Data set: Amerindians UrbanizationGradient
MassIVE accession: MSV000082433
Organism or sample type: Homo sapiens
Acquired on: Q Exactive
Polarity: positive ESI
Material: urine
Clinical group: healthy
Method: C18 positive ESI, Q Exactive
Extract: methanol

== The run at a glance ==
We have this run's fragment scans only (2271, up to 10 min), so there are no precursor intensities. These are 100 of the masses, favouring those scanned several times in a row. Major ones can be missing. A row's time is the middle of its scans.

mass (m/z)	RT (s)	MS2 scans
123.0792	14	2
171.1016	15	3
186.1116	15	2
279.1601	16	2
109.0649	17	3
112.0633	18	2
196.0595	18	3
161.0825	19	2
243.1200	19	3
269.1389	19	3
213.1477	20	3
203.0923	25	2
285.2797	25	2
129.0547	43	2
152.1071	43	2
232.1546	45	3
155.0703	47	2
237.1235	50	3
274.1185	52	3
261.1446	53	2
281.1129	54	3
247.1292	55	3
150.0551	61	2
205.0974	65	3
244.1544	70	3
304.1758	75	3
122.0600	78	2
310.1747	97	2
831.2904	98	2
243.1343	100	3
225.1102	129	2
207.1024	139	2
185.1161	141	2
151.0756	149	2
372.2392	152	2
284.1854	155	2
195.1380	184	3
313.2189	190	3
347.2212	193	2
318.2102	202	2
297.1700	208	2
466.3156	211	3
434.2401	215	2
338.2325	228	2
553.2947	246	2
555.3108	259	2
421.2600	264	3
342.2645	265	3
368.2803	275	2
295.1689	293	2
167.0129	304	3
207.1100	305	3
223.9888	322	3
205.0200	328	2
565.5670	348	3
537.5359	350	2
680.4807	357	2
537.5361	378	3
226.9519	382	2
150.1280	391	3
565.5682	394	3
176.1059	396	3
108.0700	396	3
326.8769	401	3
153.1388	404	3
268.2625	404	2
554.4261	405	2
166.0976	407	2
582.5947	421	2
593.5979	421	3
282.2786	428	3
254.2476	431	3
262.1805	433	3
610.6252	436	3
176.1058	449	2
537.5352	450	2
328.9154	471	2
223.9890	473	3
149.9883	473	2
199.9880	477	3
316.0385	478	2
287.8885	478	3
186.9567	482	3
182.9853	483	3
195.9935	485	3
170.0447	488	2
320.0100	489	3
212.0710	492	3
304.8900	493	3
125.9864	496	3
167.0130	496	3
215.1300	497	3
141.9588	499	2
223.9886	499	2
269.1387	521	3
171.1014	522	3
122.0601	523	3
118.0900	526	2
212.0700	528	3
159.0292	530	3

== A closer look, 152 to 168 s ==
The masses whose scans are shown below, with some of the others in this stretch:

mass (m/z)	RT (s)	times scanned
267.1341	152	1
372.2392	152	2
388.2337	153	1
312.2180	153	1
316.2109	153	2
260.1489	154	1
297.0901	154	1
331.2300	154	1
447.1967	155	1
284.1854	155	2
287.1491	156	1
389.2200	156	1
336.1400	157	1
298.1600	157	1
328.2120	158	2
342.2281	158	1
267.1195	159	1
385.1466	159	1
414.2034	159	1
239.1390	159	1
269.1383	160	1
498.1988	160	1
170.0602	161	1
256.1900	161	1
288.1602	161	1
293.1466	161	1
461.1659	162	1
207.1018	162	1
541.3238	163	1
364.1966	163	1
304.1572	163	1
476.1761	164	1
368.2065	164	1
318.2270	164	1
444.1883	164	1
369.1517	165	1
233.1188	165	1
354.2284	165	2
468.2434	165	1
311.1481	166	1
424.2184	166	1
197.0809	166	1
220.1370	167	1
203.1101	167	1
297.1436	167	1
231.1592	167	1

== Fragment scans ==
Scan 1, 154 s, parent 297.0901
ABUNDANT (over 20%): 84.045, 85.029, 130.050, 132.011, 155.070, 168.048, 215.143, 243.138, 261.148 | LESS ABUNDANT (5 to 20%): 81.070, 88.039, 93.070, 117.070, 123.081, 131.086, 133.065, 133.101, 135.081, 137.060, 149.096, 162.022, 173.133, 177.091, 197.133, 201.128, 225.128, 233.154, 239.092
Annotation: Mass differences fit C5H7NO3 to 168.048. Fragments with one fitting formula: 173.133 C13H17+, 155.070 C8H11O3+, 133.101 C10H13+, 131.086 C10H11+, 130.050 C5H8NO3+, 117.070 C9H9+, 93.070 C7H9+, 88.039 C3H6NO2+, 85.029 C4H5O2+, 84.045 C4H6NO+, 81.070 C6H9+. Possible markers: 84.045 (glutamate or glutamine fragment). Tentative formulas, best first: C13H17N2O4S+, score 0.17.

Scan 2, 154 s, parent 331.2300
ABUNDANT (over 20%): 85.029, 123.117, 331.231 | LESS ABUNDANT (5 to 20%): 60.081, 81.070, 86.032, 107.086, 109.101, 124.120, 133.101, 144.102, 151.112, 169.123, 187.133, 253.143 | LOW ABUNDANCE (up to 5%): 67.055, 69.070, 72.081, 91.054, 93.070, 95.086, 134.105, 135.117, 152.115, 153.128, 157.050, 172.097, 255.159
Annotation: Fragments with one fitting formula: 169.123 C10H17O2+, 123.117 C9H15+, 109.101 C8H13+, 107.086 C8H11+, 85.029 C4H5O2+, 81.070 C6H9+, 60.081 C3H10N+. Possible markers: 85.029 (the acylcarnitine marker).

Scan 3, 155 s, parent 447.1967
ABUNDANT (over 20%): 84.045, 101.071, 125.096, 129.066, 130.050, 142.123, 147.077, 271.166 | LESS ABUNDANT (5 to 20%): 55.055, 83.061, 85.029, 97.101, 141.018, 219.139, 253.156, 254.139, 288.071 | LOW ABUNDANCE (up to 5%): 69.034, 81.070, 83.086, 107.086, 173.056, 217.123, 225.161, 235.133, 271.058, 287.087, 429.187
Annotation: Likely formula C19H30N2O10 ([M+H]+, ion C19H31N2O10+). (p = 0.82). Likely class: Carboxylic acids and derivatives.
Fragment ions:
- 55.055 = C4H7+
- 83.061 = C4H7N2+
- 83.086 = C6H11+
- 84.045 = C4H6NO+
- 85.029 = C4H5O2+
- 97.101 = C7H13+
- 101.071 = C4H9N2O+
- 125.096 = C8H13O+
- 129.066 = C5H9N2O2+
- 130.050 = C5H8NO3+
- 141.018 = C6H5O4+
- 142.123 = C8H16NO+
- 147.077 = C5H11N2O3+
- 217.123 = C14H17O2+
- 219.139 = C14H19O2+
- 253.156 = C13H21N2O3+
- 254.139 = C13H20NO4+
- 271.166 = C13H23N2O4+
- 287.087 = C11H15N2O7+
- 288.071 = C11H14NO8+

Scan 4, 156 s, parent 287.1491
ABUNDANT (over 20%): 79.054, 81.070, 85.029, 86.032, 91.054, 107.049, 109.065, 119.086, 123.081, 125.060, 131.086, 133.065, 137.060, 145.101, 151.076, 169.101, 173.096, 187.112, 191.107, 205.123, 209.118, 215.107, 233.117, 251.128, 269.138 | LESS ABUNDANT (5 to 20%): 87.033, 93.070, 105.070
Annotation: Likely formula C14H22O6 ([M+H]+, ion C14H23O6+). (p = 0.92).
Fragment ions:
- 79.054 = C6H7+
- 81.070 = C6H9+
- 85.029 = C4H5O2+
- 91.054 = C7H7+
- 93.070 = C7H9+
- 105.070 = C8H9+
- 107.049 = C7H7O+
- 109.065 = C7H9O+
- 119.086 = C9H11+
- 123.081 = C8H11O+
- 125.060 = C7H9O2+
- 131.086 = C10H11+
- 133.065 = C9H9O+
- 137.060 = C8H9O2+
- 145.101 = C11H13+
- 151.076 = C9H11O2+
- 169.101 = C13H13+
- 173.096 = C12H13O+
- 187.112 = C13H15O+
- 191.107 = C12H15O2+
- 205.123 = C13H17O2+
- 209.118 = C12H17O3+ (loss of C2H6O3)
- 215.107 = C14H15O2+
- 233.117 = C14H17O3+ (loss of 3 H2O)
- 251.128 = C14H19O4+ (loss of 2 H2O)
- 269.138 = C14H21O5+ (loss of H2O)

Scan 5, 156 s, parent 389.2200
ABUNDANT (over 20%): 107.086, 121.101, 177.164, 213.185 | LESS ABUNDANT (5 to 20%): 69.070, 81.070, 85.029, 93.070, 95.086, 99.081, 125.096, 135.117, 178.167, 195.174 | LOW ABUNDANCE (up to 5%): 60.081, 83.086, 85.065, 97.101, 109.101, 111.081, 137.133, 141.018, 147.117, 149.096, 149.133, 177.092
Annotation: Likely formula C19H32O8 ([M+H]+, ion C19H33O8+). (p = 0.86).
Fragment ions:
- 69.070 = C5H9+
- 81.070 = C6H9+
- 83.086 = C6H11+
- 85.029 = C4H5O2+
- 93.070 = C7H9+
- 95.086 = C7H11+
- 99.081 = C6H11O+
- 107.086 = C8H11+
- 109.101 = C8H13+
- 111.081 = C7H11O+
- 121.101 = C9H13+
- 125.096 = C8H13O+
- 135.117 = C10H15+
- 137.133 = C10H17+
- 149.133 = C11H17+
- 177.164 = C13H21+
- 195.174 = C13H23O+
- 213.185 = C13H25O2+

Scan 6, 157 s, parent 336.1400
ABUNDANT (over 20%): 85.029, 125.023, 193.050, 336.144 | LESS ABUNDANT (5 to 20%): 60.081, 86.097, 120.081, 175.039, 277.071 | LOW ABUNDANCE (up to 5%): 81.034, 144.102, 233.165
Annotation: Fragments with one fitting formula: 120.081 C8H10N+, 86.097 C5H12N+, 85.029 C4H5O2+, 60.081 C3H10N+. Possible markers: 85.029 (the acylcarnitine marker).

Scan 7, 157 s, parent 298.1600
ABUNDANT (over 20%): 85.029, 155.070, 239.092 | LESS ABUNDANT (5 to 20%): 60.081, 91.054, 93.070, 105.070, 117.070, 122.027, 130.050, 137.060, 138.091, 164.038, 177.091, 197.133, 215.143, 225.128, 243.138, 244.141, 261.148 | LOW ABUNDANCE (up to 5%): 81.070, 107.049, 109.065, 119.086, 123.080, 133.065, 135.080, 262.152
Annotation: Fragments with one fitting formula: 117.070 C9H9+, 105.070 C8H9+, 93.070 C7H9+, 91.054 C7H7+, 85.029 C4H5O2+, 60.081 C3H10N+. Possible markers: 85.029 (the acylcarnitine marker).

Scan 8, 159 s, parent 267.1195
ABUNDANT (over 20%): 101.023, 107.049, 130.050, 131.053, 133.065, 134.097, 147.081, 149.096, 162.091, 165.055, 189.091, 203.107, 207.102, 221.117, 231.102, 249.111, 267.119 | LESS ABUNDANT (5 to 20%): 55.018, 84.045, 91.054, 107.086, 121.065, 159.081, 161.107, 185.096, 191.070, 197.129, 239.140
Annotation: Tentative composition C12H20NaO5+. This ion alone may not settle the call. (p = 0.80).
Fragment ions:
- 55.018 = C3H3O+
- 91.054 = C7H7+
- 101.023 = C4H5O3+
- 107.049 = C7H7O+
- 107.086 = C8H11+
- 121.065 = C8H9O+
- 133.065 = C9H9O+
- 147.081 = C10H11O+
- 149.096 = C10H13O+
- 159.081 = C11H11O+
- 165.055 = C9H9O3+
- 189.091 = C12H13O2+
- 207.102 = C12H15O3+
- 249.111 = C12H18NaO4+ (loss of H2O)
- 267.119 = precursor

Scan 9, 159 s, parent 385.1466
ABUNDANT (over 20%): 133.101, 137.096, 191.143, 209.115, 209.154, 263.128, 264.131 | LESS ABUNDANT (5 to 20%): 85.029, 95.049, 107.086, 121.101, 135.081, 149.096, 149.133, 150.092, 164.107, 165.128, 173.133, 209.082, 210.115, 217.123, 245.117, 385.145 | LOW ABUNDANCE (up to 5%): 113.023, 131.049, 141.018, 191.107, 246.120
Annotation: Likely formula C16H26O9 ([M+Na]+, ion C16H26NaO9+). (p = 0.84).
Fragment ions:
- 85.029 = C4H5O2+
- 95.049 = C6H7O+
- 107.086 = C8H11+
- 121.101 = C9H13+
- 131.049 = C9H7O+
- 133.101 = C10H13+
- 135.081 = C9H11O+
- 137.096 = C9H13O+
- 141.018 = C6H5O4+
- 149.096 = C10H13O+
- 149.133 = C11H17+
- 165.128 = C11H17O+
- 173.133 = C13H17+
- 191.107 = C12H15O2+
- 191.143 = C13H19O+
- 209.082 = C11H13O4+
- 209.115 = C10H18NaO3+
- 209.154 = C13H21O2+
- 217.123 = C14H17O2+
- 245.117 = C15H17O3+
- 263.128 = C15H19O4+
- 385.145 = precursor

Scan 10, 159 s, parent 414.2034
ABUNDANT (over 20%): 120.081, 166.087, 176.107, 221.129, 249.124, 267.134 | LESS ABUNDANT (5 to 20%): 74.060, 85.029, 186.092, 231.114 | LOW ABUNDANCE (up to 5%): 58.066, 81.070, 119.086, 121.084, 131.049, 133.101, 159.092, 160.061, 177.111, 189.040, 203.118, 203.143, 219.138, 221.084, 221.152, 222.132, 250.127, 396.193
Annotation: Likely Phe-Thr-Phe, CC(O)C(NC(=O)C(N)Cc1ccccc1)C(=O)NC(Cc1ccccc1)C(=O)O or a close isomer (C22H27N3O5, [M+H]+). (p = 0.74). Likely class: Polypeptides.
Fragment ions:
- 74.060 = C3H8NO+
- 85.029 = C4H5O2+
- 120.081 = C8H10N+
- 131.049 = C9H7O+
- 166.087 = C9H12NO2+
- 176.107 = C11H14NO+
- 186.092 = C12H12NO+
- 221.129 = C12H17N2O2+
- 231.114 = C13H15N2O2+
- 249.124 = C13H17N2O3+
- 267.134 = C13H19N2O4+

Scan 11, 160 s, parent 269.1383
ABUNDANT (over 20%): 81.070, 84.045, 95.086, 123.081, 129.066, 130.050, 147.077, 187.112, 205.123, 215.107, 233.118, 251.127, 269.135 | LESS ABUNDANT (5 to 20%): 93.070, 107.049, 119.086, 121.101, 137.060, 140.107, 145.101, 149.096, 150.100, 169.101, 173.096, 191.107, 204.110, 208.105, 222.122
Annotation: Elutes with scan 4, and together they fit one molecule, C14H22O6, as [M+H]+ there and [M+H-H2O]+ here. The ion is then C14H21O5+.
Fragment ions:
- 81.070 = C6H9+
- 93.070 = C7H9+
- 95.086 = C7H11+
- 107.049 = C7H7O+
- 119.086 = C9H11+
- 121.101 = C9H13+
- 123.081 = C8H11O+
- 137.060 = C8H9O2+
- 145.101 = C11H13+
- 149.096 = C10H13O+
- 169.101 = C13H13+
- 173.096 = C12H13O+
- 187.112 = C13H15O+
- 191.107 = C12H15O2+ (loss of C2H6O3)
- 205.123 = C13H17O2+ (loss of CH2O2 + H2O)
- 215.107 = C14H15O2+ (loss of 3 H2O)
- 233.118 = C14H17O3+ (loss of 2 H2O)
- 251.127 = C14H19O4+ (loss of H2O)

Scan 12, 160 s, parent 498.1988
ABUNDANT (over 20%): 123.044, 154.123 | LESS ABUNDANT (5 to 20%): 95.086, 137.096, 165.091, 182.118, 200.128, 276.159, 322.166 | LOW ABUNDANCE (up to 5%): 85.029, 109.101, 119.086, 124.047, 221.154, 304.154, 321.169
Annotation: Likely formula C23H31NO11 ([M+H]+, ion C23H32NO11+). (p = 0.97). Likely class: Organooxygen compounds.
Fragment ions:
- 95.086 = C7H11+
- 123.044 = C7H7O2+
- 137.096 = C9H13O+
- 154.123 = C9H16NO+
- 165.091 = C10H13O2+
- 182.118 = C10H16NO2+
- 200.128 = C10H18NO3+
- 276.159 = C16H22NO3+
- 304.154 = C17H22NO4+
- 322.166 = C17H24NO5+

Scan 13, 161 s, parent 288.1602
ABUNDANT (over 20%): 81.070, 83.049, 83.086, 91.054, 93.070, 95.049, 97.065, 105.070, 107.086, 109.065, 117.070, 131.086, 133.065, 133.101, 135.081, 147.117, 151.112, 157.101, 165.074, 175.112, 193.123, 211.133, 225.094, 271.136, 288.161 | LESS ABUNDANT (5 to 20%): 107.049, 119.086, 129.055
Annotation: Tentative composition C17H22NO3+. This ion alone may not settle the call. (p = 0.65).
Fragment ions:
- 81.070 = C6H9+
- 83.049 = C5H7O+
- 83.086 = C6H11+
- 91.054 = C7H7+
- 93.070 = C7H9+
- 95.049 = C6H7O+
- 97.065 = C6H9O+
- 105.070 = C8H9+
- 107.049 = C7H7O+
- 107.086 = C8H11+
- 109.065 = C7H9O+
- 117.070 = C9H9+
- 119.086 = C9H11+
- 129.055 = C6H9O3+
- 131.086 = C10H11+
- 133.065 = C9H9O+
- 133.101 = C10H13+
- 135.081 = C9H11O+
- 147.117 = C11H15+
- 151.112 = C10H15O+
- 157.101 = C12H13+
- 175.112 = C12H15O+
- 193.123 = C12H17O2+ (loss of C5H5NO)
- 211.133 = C12H19O3+ (loss of C5H3N)
- 288.161 = precursor

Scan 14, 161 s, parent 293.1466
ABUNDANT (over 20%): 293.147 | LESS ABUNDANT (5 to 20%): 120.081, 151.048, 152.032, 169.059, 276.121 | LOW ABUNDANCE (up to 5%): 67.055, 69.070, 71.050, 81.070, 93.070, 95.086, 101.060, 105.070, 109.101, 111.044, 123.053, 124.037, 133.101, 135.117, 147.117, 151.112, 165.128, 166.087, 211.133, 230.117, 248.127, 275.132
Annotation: A weak lead: FA 8:1 amide of glutamine, C13H22N2O4, [M+Na]+. (p = 0.50).
Fragment ions:
- 67.055 = C5H7+
- 69.070 = C5H9+
- 71.050 = C4H7O+
- 81.070 = C6H9+
- 93.070 = C7H9+
- 95.086 = C7H11+
- 101.060 = C5H9O2+
- 105.070 = C8H9+
- 109.101 = C8H13+
- 111.044 = C6H7O2+
- 120.081 = C8H10N+
- 123.053 = C4H8N2NaO+
- 124.037 = C4H7NNaO2+
- 133.101 = C10H13+
- 135.117 = C10H15+
- 147.117 = C11H15+
- 151.048 = C5H8N2NaO2+
- 151.112 = C10H15O+
- 152.032 = C5H7NNaO3+
- 165.128 = C11H17O+
- 166.087 = C9H12NO2+
- 169.059 = C5H10N2NaO3+
- 211.133 = C12H19O3+ (loss of CH3N2NaO)
- 248.127 = C12H19NNaO3+ (loss of CH3NO)
- 276.121 = C13H19NNaO4+ (loss of NH3)
- 293.147 = precursor

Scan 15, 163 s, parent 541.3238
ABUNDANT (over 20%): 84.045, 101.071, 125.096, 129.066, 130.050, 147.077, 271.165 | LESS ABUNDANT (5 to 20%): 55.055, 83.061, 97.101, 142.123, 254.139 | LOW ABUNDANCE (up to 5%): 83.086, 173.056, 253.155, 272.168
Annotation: Appears at about the same time as scan 14, and the two masses fit one molecule, C13H22N2O4, as [M+Na]+ there and [2M+H]+ here. The ion is then C26H45N4O8+.
Fragment ions:
- 55.055 = C4H7+
- 83.061 = C4H7N2+
- 84.045 = C4H6NO+
- 97.101 = C7H13+
- 101.071 = C4H9N2O+
- 125.096 = C8H13O+
- 129.066 = C5H9N2O2+
- 130.050 = C5H8NO3+
- 142.123 = C8H16NO+
- 147.077 = C5H11N2O3+
- 253.155 = C13H21N2O3+
- 254.139 = C13H20NO4+
- 271.165 = C13H23N2O4+

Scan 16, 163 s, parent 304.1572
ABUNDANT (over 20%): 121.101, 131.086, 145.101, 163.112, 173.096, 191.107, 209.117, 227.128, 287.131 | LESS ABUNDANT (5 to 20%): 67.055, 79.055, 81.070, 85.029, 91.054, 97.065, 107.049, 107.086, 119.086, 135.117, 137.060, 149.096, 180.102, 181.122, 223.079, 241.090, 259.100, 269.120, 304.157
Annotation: Tentative composition C14H26NO4S+. This scan alone may not settle the call. (p = 0.88).
Fragment ions:
- 67.055 = C5H7+
- 79.055 = C6H7+
- 81.070 = C6H9+
- 85.029 = C4H5O2+
- 91.054 = C7H7+
- 97.065 = C6H9O+
- 107.049 = C7H7O+
- 107.086 = C8H11+
- 119.086 = C9H11+
- 121.101 = C9H13+
- 131.086 = C10H11+
- 135.117 = C10H15+
- 137.060 = C8H9O2+
- 145.101 = C11H13+
- 149.096 = C10H13O+
- 163.112 = C11H15O+
- 173.096 = C12H13O+
- 180.102 = C10H14NO2+
- 181.122 = C11H17O2+
- 191.107 = C12H15O2+
- 209.117 = C12H17O3+
- 223.079 = C12H15O2S+
- 227.128 = C12H19O4+ (loss of C2H7NS)
- 241.090 = C12H17O3S+
- 259.100 = C12H19O4S+ (loss of C2H7N)
- 269.120 = C14H21O3S+ (loss of H2O + NH3)
- 287.131 = C14H23O4S+ (loss of NH3)
- 304.157 = precursor

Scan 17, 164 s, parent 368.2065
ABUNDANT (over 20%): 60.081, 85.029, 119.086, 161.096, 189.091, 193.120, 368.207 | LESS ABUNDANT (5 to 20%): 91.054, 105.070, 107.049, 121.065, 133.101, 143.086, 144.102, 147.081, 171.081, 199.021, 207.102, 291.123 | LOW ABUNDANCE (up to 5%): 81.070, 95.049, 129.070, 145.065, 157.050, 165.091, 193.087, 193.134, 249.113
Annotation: A weak lead: CAR 12:4;O2, C19H29NO6, [M+H]+. (p = 0.51).
Fragment ions:
- 60.081 = C3H10N+
- 81.070 = C6H9+
- 85.029 = C4H5O2+
- 91.054 = C7H7+
- 95.049 = C6H7O+
- 105.070 = C8H9+
- 107.049 = C7H7O+
- 119.086 = C9H11+
- 121.065 = C8H9O+
- 129.070 = C10H9+
- 133.101 = C10H13+
- 143.086 = C11H11+
- 144.102 = C7H14NO2+
- 145.065 = C10H9O+
- 147.081 = C10H11O+
- 157.050 = C7H9O4+
- 161.096 = C11H13O+
- 165.091 = C10H13O2+
- 171.081 = C12H11O+
- 189.091 = C12H13O2+
- 193.087 = C11H13O3+
- 207.102 = C12H15O3+
- 249.113 = C14H17O4+
- 291.123 = C16H19O5+
- 368.207 = precursor

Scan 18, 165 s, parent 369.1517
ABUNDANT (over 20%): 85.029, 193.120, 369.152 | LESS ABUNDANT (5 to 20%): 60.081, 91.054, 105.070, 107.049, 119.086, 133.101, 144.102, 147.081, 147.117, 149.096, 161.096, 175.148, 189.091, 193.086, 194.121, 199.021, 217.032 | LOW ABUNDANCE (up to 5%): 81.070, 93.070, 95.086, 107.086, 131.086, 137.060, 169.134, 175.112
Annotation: Likely formula C16H26O8 ([M+Na]+, ion C16H26NaO8+). (p = 0.95).
Fragment ions:
- 81.070 = C6H9+
- 85.029 = C4H5O2+
- 91.054 = C7H7+
- 93.070 = C7H9+
- 95.086 = C7H11+
- 105.070 = C8H9+
- 107.049 = C7H7O+
- 107.086 = C8H11+
- 119.086 = C9H11+
- 131.086 = C10H11+
- 133.101 = C10H13+
- 137.060 = C8H9O2+
- 147.081 = C10H11O+
- 147.117 = C11H15+
- 149.096 = C10H13O+
- 161.096 = C11H13O+
- 175.112 = C12H15O+
- 175.148 = C13H19+
- 189.091 = C12H13O2+
- 193.086 = C11H13O3+
- 193.120 = C10H18NaO2+
- 199.021 = C6H8NaO6+
- 217.032 = C6H10NaO7+
- 369.152 = precursor

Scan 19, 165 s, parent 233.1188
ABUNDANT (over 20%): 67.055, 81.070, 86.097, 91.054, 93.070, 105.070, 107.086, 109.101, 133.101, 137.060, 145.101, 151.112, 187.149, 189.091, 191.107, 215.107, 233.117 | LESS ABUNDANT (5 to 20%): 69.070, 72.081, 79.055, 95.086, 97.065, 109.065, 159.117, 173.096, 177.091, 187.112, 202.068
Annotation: Mass differences fit H2O to 215.107. Fragments with one fitting formula: 159.117 C12H15+, 151.112 C10H15O+, 145.101 C11H13+, 133.101 C10H13+, 109.101 C8H13+, 109.065 C7H9O+, 107.086 C8H11+, 105.070 C8H9+, 97.065 C6H9O+, 95.086 C7H11+, 93.070 C7H9+, 91.054 C7H7+, 81.070 C6H9+, 79.055 C6H7+, 69.070 C5H9+, 67.055 C5H7+. Possible markers: 91.054 (benzyl or tropylium).

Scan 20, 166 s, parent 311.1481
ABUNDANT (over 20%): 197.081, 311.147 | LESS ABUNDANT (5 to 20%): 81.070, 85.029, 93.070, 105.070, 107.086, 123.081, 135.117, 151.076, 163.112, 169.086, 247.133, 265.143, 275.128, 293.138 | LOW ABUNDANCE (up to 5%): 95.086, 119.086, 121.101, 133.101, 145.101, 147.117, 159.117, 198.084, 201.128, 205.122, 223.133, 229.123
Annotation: Likely formula C16H22O6 ([M+H]+, ion C16H23O6+). (p = 0.89).
Candidates for C16H22O6 [M+H]+, with the chance of each:
- COC1=C(OC)C(=O)C(CCC(C)CCC(=O)O)=C(C)C1=O 0.08
- COc1c(O)c(C)c2c(c1OC)OC(C)(CCC(=O)O)CC2 0.05
- other 0.87
Fragment ions:
- 81.070 = C6H9+
- 85.029 = C4H5O2+
- 93.070 = C7H9+
- 95.086 = C7H11+
- 105.070 = C8H9+
- 107.086 = C8H11+
- 123.081 = C8H11O+
- 135.117 = C10H15+
- 151.076 = C9H11O2+
- 163.112 = C11H15O+
- 169.086 = C9H13O3+
- 197.081 = C10H13O4+
- 229.123 = C15H17O2+
- 247.133 = C15H19O3+ (loss of CH2O2 + H2O)
- 265.143 = C15H21O4+ (loss of CH2O2)
- 275.128 = C16H19O4+ (loss of 2 H2O)
- 293.138 = C16H21O5+ (loss of H2O)
- 311.147 = precursor

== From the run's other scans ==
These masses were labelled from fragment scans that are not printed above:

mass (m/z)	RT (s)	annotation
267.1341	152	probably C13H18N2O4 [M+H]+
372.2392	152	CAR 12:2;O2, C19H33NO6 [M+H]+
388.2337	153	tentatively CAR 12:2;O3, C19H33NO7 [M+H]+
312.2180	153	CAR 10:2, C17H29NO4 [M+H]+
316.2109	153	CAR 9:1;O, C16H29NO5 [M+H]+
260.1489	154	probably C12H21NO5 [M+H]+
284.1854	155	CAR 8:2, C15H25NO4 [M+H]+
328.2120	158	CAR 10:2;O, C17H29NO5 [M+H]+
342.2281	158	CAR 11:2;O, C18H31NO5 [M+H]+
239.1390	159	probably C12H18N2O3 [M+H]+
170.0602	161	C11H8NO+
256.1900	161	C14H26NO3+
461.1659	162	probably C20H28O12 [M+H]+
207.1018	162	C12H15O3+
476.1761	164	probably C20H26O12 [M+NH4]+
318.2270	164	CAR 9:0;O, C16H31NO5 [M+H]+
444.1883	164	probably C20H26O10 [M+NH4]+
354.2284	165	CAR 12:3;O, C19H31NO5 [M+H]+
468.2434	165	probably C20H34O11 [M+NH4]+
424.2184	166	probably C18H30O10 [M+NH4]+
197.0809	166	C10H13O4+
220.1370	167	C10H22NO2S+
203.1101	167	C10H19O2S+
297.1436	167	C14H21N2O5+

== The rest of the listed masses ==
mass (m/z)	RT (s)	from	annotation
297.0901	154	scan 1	unknown
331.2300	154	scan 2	unknown
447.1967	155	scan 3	probably C19H30N2O10 [M+H]+
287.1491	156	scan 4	probably C14H22O6 [M+H]+
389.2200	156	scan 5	probably C19H32O8 [M+H]+
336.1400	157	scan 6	unknown
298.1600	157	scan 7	unknown
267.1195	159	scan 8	tentatively C12H20NaO5+
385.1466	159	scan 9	probably C16H26O9 [M+Na]+
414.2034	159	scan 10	likely Phe-Thr-Phe or an isomer, C22H27N3O5 [M+H]+
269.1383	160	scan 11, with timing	probably [M+H-H2O]+ of the molecule that gives 287.1491 (C14H22O6)
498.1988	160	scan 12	probably C23H31NO11 [M+H]+
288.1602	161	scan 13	tentatively C17H22NO3+
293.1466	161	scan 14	tentatively FA 8:1 amide of glutamine, C13H22N2O4 [M+Na]+
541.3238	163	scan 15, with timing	probably [2M+H]+ of the molecule that gives 293.1466 (tentatively FA 8:1 amide of glutamine)
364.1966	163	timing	probably [M+NH4]+ of the molecule that gives 369.1517 (C16H26O8)
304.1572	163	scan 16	tentatively C14H26NO4S+
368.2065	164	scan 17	tentatively CAR 12:4;O2, C19H29NO6 [M+H]+
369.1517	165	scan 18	probably C16H26O8 [M+Na]+
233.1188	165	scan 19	unknown
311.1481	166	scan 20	probably C16H22O6 [M+H]+
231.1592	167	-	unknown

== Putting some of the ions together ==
- At 156 s, 2 masses probably come from one molecule, C14H22O6: 287.1491 [M+H]+ and 269.1383 [M+H-H2O]+.
- At 161 s, 2 masses probably come from one molecule, tentatively FA 8:1 amide of glutamine (C13H22N2O4): 293.1466 [M+Na]+ and 541.3238 [2M+H]+.
- At 165 s, 2 masses probably come from one molecule, C16H26O8: 369.1517 [M+Na]+ and 364.1966 [M+NH4]+.